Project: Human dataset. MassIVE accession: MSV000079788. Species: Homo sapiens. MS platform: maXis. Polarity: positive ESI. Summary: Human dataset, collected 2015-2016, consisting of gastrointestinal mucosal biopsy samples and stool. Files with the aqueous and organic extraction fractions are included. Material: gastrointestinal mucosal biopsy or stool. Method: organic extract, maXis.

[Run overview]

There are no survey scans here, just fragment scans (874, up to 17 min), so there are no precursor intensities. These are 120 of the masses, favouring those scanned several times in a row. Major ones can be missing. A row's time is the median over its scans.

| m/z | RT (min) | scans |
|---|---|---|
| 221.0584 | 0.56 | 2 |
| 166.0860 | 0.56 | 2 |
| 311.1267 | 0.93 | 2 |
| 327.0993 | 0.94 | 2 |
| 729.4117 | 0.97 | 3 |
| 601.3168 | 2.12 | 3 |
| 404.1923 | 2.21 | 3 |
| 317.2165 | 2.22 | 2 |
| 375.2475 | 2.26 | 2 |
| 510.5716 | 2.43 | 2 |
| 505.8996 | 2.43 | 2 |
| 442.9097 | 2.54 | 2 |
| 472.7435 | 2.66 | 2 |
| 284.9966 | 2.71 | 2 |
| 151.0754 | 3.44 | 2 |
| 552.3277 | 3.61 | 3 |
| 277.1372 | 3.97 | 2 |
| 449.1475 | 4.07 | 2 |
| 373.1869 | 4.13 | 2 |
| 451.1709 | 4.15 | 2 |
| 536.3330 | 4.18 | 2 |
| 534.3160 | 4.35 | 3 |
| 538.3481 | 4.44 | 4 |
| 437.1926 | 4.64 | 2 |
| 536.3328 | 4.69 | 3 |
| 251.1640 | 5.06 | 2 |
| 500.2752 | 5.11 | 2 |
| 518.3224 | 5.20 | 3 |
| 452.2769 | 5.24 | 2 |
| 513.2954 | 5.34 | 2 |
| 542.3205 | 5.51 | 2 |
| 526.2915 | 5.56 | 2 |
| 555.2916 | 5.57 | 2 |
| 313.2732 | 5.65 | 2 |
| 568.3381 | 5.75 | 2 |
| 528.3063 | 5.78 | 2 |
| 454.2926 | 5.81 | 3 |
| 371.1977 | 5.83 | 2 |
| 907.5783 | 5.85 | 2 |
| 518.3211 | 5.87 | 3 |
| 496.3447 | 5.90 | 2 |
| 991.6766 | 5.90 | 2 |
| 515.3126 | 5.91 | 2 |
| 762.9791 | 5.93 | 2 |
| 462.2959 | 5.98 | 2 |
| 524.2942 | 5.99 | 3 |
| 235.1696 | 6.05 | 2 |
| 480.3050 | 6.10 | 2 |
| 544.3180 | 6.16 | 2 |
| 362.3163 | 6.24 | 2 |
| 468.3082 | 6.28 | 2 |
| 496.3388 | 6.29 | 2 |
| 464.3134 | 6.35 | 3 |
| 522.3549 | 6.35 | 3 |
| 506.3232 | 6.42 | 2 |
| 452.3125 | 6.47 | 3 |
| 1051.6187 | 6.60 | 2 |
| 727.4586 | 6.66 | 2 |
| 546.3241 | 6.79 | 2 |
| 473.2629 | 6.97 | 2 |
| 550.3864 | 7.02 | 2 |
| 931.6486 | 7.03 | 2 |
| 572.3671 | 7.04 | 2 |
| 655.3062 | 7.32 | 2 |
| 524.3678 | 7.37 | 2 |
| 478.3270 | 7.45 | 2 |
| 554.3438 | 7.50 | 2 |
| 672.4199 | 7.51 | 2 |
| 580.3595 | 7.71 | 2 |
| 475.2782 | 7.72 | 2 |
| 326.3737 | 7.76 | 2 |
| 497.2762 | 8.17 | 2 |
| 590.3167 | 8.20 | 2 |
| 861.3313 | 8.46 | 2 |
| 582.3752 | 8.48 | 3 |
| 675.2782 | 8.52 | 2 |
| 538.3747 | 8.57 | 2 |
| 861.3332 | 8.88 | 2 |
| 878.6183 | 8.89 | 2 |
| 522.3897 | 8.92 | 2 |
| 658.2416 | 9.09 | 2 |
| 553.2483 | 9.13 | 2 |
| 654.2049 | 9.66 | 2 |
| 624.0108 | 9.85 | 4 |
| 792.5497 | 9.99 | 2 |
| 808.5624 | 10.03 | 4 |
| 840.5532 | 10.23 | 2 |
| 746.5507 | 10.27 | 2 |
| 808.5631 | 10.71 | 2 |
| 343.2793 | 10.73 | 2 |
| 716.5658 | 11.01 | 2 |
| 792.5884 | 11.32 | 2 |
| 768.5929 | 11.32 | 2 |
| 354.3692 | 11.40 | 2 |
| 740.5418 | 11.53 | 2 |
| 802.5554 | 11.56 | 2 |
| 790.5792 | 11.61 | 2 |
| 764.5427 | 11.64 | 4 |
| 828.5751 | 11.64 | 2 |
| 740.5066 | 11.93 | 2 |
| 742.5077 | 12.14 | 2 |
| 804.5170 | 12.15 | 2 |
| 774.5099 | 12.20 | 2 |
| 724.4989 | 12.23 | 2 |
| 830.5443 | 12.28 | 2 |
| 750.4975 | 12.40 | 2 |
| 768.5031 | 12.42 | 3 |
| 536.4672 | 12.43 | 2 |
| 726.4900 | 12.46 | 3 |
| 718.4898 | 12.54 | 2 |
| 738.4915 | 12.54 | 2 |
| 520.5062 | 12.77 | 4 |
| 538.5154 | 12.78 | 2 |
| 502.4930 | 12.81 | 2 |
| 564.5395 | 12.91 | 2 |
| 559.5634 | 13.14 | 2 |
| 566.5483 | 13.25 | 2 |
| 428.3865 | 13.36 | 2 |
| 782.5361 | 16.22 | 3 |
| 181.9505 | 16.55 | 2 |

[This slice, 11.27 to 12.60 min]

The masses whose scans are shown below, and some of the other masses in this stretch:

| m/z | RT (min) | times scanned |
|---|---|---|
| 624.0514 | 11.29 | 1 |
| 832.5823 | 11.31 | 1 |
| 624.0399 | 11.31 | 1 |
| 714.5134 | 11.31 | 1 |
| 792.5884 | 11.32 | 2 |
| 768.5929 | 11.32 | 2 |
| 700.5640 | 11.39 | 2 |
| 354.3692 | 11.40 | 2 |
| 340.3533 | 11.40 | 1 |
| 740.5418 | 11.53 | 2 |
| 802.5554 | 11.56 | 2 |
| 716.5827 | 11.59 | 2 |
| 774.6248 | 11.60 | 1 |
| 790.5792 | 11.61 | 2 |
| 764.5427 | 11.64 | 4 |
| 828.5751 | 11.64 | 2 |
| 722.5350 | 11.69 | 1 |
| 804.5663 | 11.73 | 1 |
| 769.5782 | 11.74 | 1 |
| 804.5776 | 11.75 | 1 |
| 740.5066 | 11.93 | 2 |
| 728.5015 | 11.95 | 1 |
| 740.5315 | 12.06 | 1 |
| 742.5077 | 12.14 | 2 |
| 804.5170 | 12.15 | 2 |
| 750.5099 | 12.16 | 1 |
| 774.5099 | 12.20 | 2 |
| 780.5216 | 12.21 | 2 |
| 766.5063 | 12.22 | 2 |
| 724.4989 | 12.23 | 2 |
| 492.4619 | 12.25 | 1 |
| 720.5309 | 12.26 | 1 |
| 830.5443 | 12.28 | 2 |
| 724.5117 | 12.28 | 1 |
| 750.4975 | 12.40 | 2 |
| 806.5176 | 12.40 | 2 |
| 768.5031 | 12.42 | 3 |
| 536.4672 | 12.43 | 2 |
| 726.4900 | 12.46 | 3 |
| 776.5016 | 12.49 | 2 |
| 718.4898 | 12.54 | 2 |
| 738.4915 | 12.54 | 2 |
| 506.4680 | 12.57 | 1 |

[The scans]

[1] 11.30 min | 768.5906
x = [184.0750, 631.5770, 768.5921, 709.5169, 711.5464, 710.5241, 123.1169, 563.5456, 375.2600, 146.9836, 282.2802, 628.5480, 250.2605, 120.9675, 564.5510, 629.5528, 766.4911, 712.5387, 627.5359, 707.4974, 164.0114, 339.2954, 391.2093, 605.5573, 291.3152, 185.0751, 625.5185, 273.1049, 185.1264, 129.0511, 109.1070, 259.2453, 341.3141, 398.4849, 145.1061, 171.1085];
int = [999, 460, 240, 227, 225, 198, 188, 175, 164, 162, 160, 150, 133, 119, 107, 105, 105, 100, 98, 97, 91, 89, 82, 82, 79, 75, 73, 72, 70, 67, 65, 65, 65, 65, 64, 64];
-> A weak lead: PC O-36:4, C44H83NO7P, [M]+. (p = 0.67).
Assigned peaks: 120.9675: C2H2O4P+; 123.1169: C9H15+; 146.9836: C4H4O4P+; 184.0750: C12H10NO+; 282.2802: C18H36NO+; 564.5510: C40H70N+; 627.5359: C41H71O4+; 629.5528: C41H73O4+; 631.5770: C38H80O4P+; 709.5169: C41H74O7P+; 768.5921: C44H83NO7P+ (precursor)

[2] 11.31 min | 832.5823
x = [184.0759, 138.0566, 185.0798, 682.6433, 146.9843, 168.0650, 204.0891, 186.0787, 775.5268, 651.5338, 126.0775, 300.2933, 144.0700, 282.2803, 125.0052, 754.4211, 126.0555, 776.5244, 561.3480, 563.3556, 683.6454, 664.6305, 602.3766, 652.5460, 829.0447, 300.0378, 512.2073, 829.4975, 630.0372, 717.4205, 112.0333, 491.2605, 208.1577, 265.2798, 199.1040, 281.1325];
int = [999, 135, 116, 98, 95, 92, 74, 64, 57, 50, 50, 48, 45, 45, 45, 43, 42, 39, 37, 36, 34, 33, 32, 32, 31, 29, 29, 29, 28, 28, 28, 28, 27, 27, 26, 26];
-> Likely formula C48H82NO8P ([M+H]+, ion C48H83NO8P+). (p = 0.76). Class: Glycerophospholipids.
Assigned peaks: 126.0555: C6H8NO2+; 146.9843: C4H4O4P+; 168.0650: C8H10NO3+; 184.0759: C12H10NO+; 282.2803: C18H36NO+; 775.5268: C45H76O8P+

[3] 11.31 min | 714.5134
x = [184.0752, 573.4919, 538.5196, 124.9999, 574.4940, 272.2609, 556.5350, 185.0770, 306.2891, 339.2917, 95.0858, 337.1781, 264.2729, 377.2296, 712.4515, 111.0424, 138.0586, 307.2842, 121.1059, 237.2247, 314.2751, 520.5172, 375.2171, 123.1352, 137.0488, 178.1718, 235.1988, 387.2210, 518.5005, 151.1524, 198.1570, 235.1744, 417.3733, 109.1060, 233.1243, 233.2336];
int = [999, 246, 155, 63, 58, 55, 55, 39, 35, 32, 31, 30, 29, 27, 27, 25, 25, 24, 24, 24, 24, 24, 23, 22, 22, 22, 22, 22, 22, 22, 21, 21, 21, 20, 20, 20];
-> Ion formula probably C39H73NO8P+. A better scan would help confirm this. (p = 0.84).
Assigned peaks: 124.9999: C2H6O4P+; 184.0752: C12H10NO+; 538.5196: C34H68NO3+

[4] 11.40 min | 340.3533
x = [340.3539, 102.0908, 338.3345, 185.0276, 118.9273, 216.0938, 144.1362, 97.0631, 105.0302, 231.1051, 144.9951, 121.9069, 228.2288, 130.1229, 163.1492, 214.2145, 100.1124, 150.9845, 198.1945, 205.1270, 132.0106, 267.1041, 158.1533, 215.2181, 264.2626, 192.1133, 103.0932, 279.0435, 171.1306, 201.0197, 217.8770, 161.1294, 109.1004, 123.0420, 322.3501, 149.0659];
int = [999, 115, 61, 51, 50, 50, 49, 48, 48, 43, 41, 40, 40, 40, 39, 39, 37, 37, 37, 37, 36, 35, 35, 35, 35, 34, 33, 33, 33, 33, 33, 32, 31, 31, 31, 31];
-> Ion formula probably C22H46NO+. A better scan would help confirm this.

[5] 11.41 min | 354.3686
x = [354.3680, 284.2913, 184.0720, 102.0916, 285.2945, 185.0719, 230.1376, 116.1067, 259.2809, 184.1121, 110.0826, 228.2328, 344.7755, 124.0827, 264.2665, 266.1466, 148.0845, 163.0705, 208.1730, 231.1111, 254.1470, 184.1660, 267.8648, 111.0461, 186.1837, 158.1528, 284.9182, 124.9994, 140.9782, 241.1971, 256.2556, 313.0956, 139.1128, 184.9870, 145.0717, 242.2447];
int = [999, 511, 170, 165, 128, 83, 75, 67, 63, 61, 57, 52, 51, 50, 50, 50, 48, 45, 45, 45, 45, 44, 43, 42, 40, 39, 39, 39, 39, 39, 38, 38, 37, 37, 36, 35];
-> Small ions: 139.1128 C9H15O+.

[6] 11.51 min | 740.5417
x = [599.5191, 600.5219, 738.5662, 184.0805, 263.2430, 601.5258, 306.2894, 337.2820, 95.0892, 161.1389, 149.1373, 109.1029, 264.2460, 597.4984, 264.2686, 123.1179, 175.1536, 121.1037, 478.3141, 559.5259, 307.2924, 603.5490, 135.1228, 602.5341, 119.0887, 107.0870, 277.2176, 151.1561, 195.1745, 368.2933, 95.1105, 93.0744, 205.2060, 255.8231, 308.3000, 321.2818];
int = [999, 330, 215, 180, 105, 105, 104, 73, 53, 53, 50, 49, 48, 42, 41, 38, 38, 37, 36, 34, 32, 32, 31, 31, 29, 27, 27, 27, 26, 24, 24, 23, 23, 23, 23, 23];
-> Precursor loses C2H8NO4P to 599.5191. Small ions: 161.1389 C6H17N4O+.

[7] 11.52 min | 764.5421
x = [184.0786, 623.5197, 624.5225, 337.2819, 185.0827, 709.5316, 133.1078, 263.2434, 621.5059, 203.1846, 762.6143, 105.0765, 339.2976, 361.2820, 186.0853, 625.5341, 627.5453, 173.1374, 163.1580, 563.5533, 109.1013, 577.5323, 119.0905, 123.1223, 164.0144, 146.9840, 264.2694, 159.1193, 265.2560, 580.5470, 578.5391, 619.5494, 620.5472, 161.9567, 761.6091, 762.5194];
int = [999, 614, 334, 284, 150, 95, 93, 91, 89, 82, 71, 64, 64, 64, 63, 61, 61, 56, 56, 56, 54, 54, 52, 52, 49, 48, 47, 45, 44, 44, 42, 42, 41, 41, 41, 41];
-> Precursor loses C2H8NO4P to 623.5197. Small ions: 109.1013 C8H13+.

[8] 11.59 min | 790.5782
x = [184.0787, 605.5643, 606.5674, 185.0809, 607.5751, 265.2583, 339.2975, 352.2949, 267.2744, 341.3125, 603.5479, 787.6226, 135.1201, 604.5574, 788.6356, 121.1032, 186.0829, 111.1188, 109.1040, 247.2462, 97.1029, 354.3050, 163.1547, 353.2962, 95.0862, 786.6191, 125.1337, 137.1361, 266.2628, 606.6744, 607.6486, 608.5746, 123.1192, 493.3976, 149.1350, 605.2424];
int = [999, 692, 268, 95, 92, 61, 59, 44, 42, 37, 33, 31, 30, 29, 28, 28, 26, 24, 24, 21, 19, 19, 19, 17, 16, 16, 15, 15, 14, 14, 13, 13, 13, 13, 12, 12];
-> Ion formula probably C44H82NNaO7P+. Another ion of the same compound would help confirm this.

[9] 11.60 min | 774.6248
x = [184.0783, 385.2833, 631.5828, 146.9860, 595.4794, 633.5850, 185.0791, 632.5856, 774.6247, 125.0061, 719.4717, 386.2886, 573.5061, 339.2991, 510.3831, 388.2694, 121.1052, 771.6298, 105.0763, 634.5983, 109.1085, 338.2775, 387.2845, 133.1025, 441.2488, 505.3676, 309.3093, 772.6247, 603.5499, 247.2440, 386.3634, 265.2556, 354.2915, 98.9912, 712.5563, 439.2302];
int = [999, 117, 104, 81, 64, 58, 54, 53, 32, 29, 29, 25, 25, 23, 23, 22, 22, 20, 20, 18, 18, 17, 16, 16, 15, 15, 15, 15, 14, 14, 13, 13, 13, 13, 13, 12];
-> Ion formula probably C44H89NO7P+. A better scan would help confirm this. Some main peaks are unassigned, so the spectrum may be mixed.

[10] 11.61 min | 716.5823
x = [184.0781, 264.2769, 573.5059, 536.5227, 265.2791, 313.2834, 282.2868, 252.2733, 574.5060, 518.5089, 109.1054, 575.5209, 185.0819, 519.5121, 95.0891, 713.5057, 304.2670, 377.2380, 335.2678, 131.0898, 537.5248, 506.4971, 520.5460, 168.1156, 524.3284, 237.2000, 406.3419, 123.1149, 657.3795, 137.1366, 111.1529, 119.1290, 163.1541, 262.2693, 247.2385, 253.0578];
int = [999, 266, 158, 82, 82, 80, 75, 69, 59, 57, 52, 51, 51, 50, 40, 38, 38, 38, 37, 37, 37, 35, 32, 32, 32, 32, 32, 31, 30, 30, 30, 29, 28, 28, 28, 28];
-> Ion formula probably C41H82NO6S+. (p = 0.52).
Assigned peaks: 184.0781: C9H14NOS+; 519.5121: C35H67O2+; 536.5227: C35H70NS+; 574.5060: C33H68NO6+

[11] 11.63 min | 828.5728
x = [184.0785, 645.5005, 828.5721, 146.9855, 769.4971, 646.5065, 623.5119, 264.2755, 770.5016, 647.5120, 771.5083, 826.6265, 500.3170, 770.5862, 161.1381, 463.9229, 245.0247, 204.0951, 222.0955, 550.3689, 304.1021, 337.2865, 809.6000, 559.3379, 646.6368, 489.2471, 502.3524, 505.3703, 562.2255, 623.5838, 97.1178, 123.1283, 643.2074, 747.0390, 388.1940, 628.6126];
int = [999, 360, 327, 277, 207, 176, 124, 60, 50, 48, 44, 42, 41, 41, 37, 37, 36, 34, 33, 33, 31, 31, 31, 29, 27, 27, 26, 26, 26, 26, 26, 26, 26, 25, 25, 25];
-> Ion formula probably C43H84NNaO10P+. Another ion of the same compound would help confirm this. (p = 0.56).
Assigned peaks: 769.4971: C40H75NaO10P+; 771.5083: C40H77NaO10P+; 828.5721: C43H84NNaO10P+ (precursor)

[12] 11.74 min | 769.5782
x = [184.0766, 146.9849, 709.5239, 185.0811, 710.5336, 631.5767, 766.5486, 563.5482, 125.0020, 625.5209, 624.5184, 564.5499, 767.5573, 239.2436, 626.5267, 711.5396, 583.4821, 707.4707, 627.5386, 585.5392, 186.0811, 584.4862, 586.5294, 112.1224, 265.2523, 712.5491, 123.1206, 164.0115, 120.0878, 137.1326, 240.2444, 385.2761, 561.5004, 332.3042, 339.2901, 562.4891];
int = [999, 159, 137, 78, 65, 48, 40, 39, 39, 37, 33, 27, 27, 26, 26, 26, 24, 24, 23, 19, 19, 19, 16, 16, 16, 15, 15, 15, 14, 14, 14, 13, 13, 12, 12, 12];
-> A weak lead: SM 38:4;O3, C43H81N2O7P, [M+H]+. (p = 0.61).
Assigned peaks: 146.9849: C4H4O4P+; 184.0766: C12H10NO+; 709.5239: C40H74N2O6P+

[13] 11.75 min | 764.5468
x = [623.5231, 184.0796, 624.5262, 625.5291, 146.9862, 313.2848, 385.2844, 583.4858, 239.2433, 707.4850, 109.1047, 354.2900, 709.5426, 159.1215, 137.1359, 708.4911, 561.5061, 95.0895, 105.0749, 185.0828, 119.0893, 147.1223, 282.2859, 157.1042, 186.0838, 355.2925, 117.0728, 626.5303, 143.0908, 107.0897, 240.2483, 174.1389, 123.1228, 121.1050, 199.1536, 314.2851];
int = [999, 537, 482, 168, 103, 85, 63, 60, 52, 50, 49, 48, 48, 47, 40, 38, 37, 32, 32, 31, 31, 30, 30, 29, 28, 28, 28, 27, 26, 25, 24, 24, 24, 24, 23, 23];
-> A weak lead: PC 32:1;O2, C40H78NO10P, [M+H]+. A better scan would help confirm this. (p = 0.54).
Assigned peaks: 184.0796: C5H14NO6+; 313.2848: C23H37+; 623.5231: C38H71O6+; 707.4850: C37H72O10P+; 709.5426: C38H78O9P+

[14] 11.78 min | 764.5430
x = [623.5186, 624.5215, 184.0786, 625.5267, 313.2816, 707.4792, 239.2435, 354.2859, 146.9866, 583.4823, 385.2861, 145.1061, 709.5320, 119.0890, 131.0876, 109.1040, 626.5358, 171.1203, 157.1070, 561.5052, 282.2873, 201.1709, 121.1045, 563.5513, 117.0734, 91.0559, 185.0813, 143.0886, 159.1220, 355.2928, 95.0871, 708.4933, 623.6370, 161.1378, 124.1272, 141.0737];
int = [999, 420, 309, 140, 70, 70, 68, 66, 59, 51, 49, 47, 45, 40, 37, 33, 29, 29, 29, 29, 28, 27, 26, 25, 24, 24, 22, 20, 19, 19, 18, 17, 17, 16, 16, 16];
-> Ion formula probably C40H79NO10P+. A better scan would help confirm this. (p = 0.73).
Assigned peaks: 583.4823: C35H68O4P+; 623.5186: C38H71O6+; 707.4792: C37H72O10P+; 709.5320: C38H78O9P+

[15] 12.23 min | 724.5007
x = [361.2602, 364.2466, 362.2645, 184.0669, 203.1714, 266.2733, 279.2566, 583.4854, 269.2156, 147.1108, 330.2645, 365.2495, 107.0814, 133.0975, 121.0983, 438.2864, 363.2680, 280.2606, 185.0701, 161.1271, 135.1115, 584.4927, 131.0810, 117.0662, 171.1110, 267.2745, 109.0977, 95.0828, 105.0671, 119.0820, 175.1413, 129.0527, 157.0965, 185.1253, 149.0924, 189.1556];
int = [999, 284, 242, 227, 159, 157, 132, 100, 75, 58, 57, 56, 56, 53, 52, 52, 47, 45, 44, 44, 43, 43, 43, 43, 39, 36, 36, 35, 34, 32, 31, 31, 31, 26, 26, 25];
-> Precursor loses C2H8NO4P to 583.4854. Small ions: 147.1108 C6H15N2O2+.

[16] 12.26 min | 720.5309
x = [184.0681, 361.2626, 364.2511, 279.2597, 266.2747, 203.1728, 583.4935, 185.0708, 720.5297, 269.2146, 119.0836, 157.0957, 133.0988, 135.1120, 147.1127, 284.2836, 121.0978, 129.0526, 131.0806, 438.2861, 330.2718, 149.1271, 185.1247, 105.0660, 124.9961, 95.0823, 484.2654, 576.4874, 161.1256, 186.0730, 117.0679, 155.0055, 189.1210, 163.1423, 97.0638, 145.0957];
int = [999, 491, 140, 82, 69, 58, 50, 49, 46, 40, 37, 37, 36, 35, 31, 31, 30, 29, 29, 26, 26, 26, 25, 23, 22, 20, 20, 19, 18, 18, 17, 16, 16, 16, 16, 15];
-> Ion formula probably C42H75NO6P+. Another ion of the same compound would help confirm this. Some main peaks are unassigned, so the spectrum may be mixed.

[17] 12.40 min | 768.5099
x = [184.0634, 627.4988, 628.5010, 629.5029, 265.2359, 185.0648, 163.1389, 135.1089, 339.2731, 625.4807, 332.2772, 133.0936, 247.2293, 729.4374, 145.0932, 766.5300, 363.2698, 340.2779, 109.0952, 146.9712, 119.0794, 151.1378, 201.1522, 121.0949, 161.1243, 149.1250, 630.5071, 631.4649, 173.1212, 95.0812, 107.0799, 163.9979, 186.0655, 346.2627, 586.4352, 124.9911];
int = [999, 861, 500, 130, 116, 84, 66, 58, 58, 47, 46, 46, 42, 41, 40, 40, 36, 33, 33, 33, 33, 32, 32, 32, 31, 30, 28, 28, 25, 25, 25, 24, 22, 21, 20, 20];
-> Ion formula probably C40H76NNaO9P+. Another ion of the same compound would help confirm this. (p = 0.58).
Assigned peaks: 332.2772: C18H38NO4+

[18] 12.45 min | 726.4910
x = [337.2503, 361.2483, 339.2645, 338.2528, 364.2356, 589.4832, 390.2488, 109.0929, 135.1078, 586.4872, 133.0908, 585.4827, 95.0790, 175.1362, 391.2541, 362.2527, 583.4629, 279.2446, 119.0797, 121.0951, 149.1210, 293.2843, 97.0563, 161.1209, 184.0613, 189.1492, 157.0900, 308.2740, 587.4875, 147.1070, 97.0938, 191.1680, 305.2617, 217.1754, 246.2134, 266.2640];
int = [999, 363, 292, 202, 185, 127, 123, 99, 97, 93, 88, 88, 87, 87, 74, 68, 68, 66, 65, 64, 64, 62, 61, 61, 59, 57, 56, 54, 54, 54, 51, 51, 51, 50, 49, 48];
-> Small ions: 121.0951 C4H13N2O2+, 119.0797 C4H11N2O2+.

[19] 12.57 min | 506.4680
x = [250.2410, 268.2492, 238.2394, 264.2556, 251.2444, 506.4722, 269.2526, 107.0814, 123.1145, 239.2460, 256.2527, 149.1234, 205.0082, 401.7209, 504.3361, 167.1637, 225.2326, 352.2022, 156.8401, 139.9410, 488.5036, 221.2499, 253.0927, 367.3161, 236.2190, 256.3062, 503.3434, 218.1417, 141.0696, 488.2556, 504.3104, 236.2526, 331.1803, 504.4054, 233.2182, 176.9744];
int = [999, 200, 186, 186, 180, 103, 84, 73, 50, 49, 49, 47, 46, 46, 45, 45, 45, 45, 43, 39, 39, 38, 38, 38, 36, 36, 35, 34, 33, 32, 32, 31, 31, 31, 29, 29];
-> Tentative formulas, best first: C31H60N3O2+ 0.24.

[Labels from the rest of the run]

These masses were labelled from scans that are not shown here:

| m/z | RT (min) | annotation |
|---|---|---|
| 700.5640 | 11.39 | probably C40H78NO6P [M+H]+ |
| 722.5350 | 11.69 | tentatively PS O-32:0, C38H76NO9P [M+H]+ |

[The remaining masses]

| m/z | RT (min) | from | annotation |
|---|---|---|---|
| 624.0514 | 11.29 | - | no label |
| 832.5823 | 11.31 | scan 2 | probably C48H82NO8P [M+H]+ |
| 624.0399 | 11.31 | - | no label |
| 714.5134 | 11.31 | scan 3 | tentatively C39H73NO8P+ |
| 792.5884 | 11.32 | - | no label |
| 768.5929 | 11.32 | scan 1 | tentatively PC O-36:4, C44H83NO7P [M]+ |
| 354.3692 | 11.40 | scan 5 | no label |
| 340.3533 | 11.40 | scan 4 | tentatively C22H46NO+ |
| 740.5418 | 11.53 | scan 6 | no label |
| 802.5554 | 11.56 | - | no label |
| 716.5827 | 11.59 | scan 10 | tentatively C41H82NO6S+ |
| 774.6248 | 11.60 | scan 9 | tentatively C44H89NO7P+ (the spectrum may be mixed) |
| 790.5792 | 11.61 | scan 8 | tentatively C44H82NNaO7P+ |
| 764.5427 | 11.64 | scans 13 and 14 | tentatively PC 32:1;O2, C40H78NO10P [M+H]+ |
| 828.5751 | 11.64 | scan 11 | tentatively C43H84NNaO10P+ |
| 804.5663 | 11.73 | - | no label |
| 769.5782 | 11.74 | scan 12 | tentatively SM 38:4;O3, C43H81N2O7P [M+H]+ |
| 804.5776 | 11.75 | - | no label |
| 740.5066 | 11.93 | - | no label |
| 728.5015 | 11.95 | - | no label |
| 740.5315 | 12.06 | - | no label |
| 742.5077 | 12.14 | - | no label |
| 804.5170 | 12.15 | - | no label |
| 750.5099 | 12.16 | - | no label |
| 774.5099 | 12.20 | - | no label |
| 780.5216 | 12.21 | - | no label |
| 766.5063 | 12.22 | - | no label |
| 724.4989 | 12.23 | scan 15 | no label |
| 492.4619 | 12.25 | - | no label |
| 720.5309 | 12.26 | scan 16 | tentatively C42H75NO6P+ (the spectrum may be mixed) |
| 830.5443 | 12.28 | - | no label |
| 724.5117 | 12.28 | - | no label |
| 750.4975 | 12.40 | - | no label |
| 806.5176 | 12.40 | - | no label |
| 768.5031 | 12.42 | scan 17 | tentatively C40H76NNaO9P+ |
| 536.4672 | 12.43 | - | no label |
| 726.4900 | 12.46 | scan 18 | no label |
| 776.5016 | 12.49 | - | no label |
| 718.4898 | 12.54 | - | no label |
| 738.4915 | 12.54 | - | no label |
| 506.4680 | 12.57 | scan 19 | no label |